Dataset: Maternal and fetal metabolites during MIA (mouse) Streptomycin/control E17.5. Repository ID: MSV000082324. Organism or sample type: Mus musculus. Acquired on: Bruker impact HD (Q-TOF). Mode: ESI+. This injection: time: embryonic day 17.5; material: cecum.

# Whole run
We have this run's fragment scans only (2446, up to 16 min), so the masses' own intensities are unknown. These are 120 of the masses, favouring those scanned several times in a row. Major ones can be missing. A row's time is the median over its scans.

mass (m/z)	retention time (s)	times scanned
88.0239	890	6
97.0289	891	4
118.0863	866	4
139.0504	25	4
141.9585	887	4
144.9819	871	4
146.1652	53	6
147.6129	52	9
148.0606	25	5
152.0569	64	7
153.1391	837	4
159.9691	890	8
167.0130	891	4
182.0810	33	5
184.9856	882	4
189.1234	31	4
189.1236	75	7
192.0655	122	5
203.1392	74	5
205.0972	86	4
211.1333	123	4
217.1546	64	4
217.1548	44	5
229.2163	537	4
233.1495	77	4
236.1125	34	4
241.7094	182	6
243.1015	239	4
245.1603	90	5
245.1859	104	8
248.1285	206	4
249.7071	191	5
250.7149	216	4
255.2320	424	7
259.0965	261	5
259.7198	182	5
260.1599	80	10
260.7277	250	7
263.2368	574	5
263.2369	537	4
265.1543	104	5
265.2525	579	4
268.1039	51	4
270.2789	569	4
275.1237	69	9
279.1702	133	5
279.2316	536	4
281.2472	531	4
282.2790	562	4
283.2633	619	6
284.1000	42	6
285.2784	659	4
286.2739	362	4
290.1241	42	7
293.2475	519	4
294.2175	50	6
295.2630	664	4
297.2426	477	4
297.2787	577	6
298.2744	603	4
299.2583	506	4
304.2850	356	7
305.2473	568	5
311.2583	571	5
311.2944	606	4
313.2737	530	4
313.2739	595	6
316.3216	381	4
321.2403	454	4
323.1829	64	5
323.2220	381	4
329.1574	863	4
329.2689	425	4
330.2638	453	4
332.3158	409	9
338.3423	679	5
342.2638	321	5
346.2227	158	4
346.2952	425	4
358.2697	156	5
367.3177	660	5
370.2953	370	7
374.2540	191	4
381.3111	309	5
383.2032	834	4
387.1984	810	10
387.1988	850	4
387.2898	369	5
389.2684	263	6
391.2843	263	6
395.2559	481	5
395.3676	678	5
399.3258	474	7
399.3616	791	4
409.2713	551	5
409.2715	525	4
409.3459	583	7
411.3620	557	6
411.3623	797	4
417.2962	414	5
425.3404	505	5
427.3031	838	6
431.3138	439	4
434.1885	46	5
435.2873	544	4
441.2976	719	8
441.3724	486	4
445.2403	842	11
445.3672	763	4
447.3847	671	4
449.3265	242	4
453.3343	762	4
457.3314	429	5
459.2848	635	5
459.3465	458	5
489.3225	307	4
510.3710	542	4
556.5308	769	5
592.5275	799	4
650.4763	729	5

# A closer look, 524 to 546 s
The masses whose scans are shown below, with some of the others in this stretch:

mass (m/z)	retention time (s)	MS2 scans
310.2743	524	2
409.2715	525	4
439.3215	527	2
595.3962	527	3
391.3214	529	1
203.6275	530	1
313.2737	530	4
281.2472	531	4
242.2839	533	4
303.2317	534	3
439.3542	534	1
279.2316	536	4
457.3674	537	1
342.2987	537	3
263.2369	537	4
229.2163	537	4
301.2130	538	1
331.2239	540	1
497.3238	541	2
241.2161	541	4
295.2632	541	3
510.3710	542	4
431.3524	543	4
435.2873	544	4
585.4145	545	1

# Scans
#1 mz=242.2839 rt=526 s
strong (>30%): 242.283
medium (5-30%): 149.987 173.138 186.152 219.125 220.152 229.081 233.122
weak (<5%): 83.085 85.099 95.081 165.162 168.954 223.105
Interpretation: Ion formula probably C16H36N+.

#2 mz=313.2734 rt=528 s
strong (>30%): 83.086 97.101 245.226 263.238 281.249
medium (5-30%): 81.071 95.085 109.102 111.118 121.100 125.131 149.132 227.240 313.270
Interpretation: The ion is C19H37O3+.
Peaks: 81.071 C6H9+; 83.086 C6H11+; 95.085 C7H11+; 97.101 C7H13+; 109.102 C8H13+; 121.100 C9H13+; 149.132 C11H17+; 245.226 C18H29+; 263.238 C18H31O+

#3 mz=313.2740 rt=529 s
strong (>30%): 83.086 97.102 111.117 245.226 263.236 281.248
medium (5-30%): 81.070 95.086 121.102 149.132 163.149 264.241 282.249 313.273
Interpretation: The ion is C19H37O3+.
Peaks: 81.070 C6H9+; 83.086 C6H11+; 95.086 C7H11+; 97.102 C7H13+; 111.117 C8H15+; 121.102 C9H13+; 149.132 C11H17+; 245.226 C18H29+; 281.248 C18H33O2+ (loss of CH4O); 313.273 C19H37O3+ precursor

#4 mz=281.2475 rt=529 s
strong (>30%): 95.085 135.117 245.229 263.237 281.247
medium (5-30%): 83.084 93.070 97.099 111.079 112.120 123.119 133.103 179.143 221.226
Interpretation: The ion is C18H33O2+.

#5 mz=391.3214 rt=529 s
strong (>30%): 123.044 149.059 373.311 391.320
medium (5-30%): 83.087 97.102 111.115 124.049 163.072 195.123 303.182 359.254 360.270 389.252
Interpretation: Ion formula probably C25H43O3+.
Peaks: 97.102 C7H13+; 123.044 C7H7O2+; 149.059 C9H9O2+; 373.311 C25H41O2+ (loss of H2O); 391.320 C25H43O3+ precursor

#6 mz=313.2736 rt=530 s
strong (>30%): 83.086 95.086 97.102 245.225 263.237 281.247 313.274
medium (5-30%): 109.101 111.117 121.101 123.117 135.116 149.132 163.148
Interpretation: The ion is C19H37O3+.
Peaks: 83.086 C6H11+; 95.086 C7H11+; 97.102 C7H13+; 109.101 C8H13+; 111.117 C8H15+; 121.101 C9H13+; 123.117 C9H15+; 149.132 C11H17+; 163.148 C12H19+; 263.237 C18H31O+; 281.247 C18H33O2+ (loss of CH4O); 313.274 C19H37O3+ precursor

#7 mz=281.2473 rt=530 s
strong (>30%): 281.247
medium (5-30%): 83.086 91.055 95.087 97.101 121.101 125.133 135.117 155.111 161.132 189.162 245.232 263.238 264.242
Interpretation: Small ions: 135.117 C10H15+, 125.133 C9H17+, 121.101 C9H13+, 97.101 C7H13+, 83.086 C6H11+.

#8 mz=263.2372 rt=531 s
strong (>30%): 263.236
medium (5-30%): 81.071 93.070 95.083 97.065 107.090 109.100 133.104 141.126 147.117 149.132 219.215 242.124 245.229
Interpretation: The ion is C18H31O+.

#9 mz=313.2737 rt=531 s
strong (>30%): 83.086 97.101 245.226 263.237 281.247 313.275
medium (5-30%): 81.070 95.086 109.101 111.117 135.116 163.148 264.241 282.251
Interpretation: The ion is C19H37O3+.
Peaks: 81.070 C6H9+; 83.086 C6H11+; 95.086 C7H11+; 97.101 C7H13+; 109.101 C8H13+; 111.117 C8H15+; 135.116 C10H15+; 163.148 C12H19+; 245.226 C18H29+; 263.237 C18H31O+; 281.247 C18H33O2+ (loss of CH4O); 313.275 C19H37O3+ precursor

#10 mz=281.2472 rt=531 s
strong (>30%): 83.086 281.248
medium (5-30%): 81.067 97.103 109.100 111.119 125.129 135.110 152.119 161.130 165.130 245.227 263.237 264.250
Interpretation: The ion is C18H33O2+.

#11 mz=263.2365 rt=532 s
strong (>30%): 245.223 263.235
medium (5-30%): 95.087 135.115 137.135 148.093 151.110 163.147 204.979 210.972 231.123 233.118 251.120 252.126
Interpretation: No annotation.

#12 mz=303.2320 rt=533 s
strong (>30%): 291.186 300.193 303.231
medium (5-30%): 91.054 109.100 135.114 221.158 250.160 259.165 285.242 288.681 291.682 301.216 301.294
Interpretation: Ion formula probably C20H31O2+. Much of the strong signal is not assigned to this ion.

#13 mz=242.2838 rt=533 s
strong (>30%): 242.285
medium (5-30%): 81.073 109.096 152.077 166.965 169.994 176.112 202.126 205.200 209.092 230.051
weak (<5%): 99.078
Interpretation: Ion formula probably C16H36N+.

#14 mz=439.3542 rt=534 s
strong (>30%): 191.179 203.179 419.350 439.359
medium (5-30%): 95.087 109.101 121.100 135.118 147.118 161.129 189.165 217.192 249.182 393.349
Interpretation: Neutral losses: CH2O2 to 393.349. Small ions: 161.129 C7H17N2O2+, 109.101 C8H13+.

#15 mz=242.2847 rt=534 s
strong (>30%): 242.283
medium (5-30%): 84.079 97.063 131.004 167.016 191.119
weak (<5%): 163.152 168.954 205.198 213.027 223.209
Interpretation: Ion formula probably C16H36N+. A better scan would help confirm this.

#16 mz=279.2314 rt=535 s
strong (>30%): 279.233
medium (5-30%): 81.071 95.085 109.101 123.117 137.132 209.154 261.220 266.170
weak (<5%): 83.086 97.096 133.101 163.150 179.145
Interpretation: The ion is C18H31O2+.
Peaks: 81.071 C6H9+; 83.086 C6H11+; 95.085 C7H11+; 109.101 C8H13+; 123.117 C9H15+; 133.101 C10H13+; 137.132 C10H17+; 209.154 C13H21O2+ (loss of C5H10); 279.233 C18H31O2+ precursor

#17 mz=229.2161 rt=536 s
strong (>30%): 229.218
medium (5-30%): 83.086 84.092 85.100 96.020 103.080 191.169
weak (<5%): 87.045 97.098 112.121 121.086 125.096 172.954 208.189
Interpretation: Small ions: 87.045 C4H7O2+.

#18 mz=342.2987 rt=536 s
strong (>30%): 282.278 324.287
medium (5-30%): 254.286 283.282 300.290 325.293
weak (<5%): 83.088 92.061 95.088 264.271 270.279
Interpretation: Neutral losses: H2O to 324.287, C2H4O2 to 282.278.

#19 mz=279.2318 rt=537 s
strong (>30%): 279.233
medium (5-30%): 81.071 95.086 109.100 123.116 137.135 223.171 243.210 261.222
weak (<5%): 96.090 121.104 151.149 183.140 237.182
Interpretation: The ion is C18H31O2+. A better scan would help confirm this.

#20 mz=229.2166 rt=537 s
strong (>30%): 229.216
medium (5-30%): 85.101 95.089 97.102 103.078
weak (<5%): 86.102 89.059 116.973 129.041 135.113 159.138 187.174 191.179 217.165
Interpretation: The ion is C14H29O2+.

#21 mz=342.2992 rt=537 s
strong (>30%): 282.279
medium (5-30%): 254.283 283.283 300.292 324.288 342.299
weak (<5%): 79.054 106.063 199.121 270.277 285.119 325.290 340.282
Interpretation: Neutral losses: C2H4O2 to 282.279. Candidate ion formulas, none certain: C20H40NO3+, score 0.50. Top candidate: [M+H]+ of C20H39NO3.

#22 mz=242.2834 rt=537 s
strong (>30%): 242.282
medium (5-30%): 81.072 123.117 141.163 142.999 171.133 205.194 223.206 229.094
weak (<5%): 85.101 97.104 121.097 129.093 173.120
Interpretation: Small ions: 141.163 C10H21+, 85.101 C6H13+.

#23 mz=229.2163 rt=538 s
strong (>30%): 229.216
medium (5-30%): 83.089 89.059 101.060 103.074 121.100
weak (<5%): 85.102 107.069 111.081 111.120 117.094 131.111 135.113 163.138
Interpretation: C14H29O2+; most likely C14H28O2 as [M+H]+. No structure assigned.

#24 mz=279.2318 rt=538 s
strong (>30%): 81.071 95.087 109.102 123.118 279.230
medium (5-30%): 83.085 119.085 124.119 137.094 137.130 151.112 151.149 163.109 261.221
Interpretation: Neutral losses: H2O to 261.221. Small ions: 151.112 C10H15O+, 119.085 C9H11+, 109.102 C8H13+, 83.085 C6H11+.

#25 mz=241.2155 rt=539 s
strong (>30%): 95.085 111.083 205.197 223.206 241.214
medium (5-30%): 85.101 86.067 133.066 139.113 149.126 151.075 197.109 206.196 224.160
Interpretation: C15H29O2+; most likely C15H28O2 as [M+H]+. No structure assigned.

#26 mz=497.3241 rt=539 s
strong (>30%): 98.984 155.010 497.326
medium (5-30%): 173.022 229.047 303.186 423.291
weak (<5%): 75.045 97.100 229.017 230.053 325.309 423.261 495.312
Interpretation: Likely the lipid LPG O-18:1 (C24H49O8P, [M+H]+).
Peaks: 98.984 H4O4P+; 155.010 C3H8O5P+; 173.022 C3H10O6P+; 229.047 C6H14O7P+; 497.326 C24H50O8P+ precursor

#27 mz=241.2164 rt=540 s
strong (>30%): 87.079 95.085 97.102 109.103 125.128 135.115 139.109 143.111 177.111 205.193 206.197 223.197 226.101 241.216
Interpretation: Ion formula probably C15H29O2+. Much of the strong signal is not assigned to this ion.

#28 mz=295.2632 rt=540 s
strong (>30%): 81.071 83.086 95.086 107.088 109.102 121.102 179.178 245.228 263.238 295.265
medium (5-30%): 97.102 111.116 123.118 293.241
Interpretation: The ion is C19H35O2+.

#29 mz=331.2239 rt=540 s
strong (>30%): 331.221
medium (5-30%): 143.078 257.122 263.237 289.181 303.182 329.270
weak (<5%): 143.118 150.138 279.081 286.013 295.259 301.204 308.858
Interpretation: Small ions: 143.118 C7H15N2O+.

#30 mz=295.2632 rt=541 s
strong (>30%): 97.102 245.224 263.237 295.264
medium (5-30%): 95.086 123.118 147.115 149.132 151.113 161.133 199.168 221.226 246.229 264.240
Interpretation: The ion is C19H35O2+. A better scan would help confirm this.
Peaks: 95.086 C7H11+; 97.102 C7H13+; 123.118 C9H15+; 149.132 C11H17+; 161.133 C12H17+; 221.226 C16H29+ (loss of C3H6O2); 263.237 C18H31O+ (loss of CH4O); 295.264 C19H35O2+ precursor

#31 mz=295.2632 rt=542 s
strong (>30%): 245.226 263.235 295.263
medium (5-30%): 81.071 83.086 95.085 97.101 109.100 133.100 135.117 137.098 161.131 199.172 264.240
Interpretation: The ion is C19H35O2+. A better scan would help confirm this.

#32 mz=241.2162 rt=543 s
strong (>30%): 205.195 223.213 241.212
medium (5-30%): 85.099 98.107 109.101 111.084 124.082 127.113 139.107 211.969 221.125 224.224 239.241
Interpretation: C15H29O2+; most likely C15H28O2 as [M+H]+. No structure assigned. Much of the strong signal is not assigned to this ion.

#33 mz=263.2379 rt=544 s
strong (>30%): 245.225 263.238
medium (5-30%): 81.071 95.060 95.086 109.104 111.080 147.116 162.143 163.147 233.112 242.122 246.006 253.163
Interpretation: Ion formula probably C18H31O+. A better scan would help confirm this.

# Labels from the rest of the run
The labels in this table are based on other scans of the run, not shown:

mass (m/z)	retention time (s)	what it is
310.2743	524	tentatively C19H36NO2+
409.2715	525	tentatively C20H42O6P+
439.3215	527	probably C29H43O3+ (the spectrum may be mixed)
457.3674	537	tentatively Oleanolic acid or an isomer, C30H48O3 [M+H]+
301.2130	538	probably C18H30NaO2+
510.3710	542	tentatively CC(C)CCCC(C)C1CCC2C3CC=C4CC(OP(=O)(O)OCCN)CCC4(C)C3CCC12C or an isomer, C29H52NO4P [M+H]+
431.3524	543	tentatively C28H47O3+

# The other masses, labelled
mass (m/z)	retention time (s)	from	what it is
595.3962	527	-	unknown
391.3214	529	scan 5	tentatively C25H43O3+
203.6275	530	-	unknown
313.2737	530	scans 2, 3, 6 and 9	C19H37O3+
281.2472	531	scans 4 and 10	probably C18H33O2+
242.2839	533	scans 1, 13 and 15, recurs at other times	tentatively C16H36N+ (perhaps background, or a peak's tail)
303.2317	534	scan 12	tentatively C20H31O2+ (the spectrum may be mixed)
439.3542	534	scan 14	unknown
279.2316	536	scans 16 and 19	C18H31O2+
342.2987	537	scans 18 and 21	unknown
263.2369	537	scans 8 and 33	probably C18H31O+
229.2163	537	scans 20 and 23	probably C14H28O2 [M+H]+
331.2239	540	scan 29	unknown
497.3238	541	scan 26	likely LPG O-18:1, C24H49O8P [M+H]+
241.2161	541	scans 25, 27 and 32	probably C15H28O2 [M+H]+
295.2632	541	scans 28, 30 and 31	probably C19H35O2+
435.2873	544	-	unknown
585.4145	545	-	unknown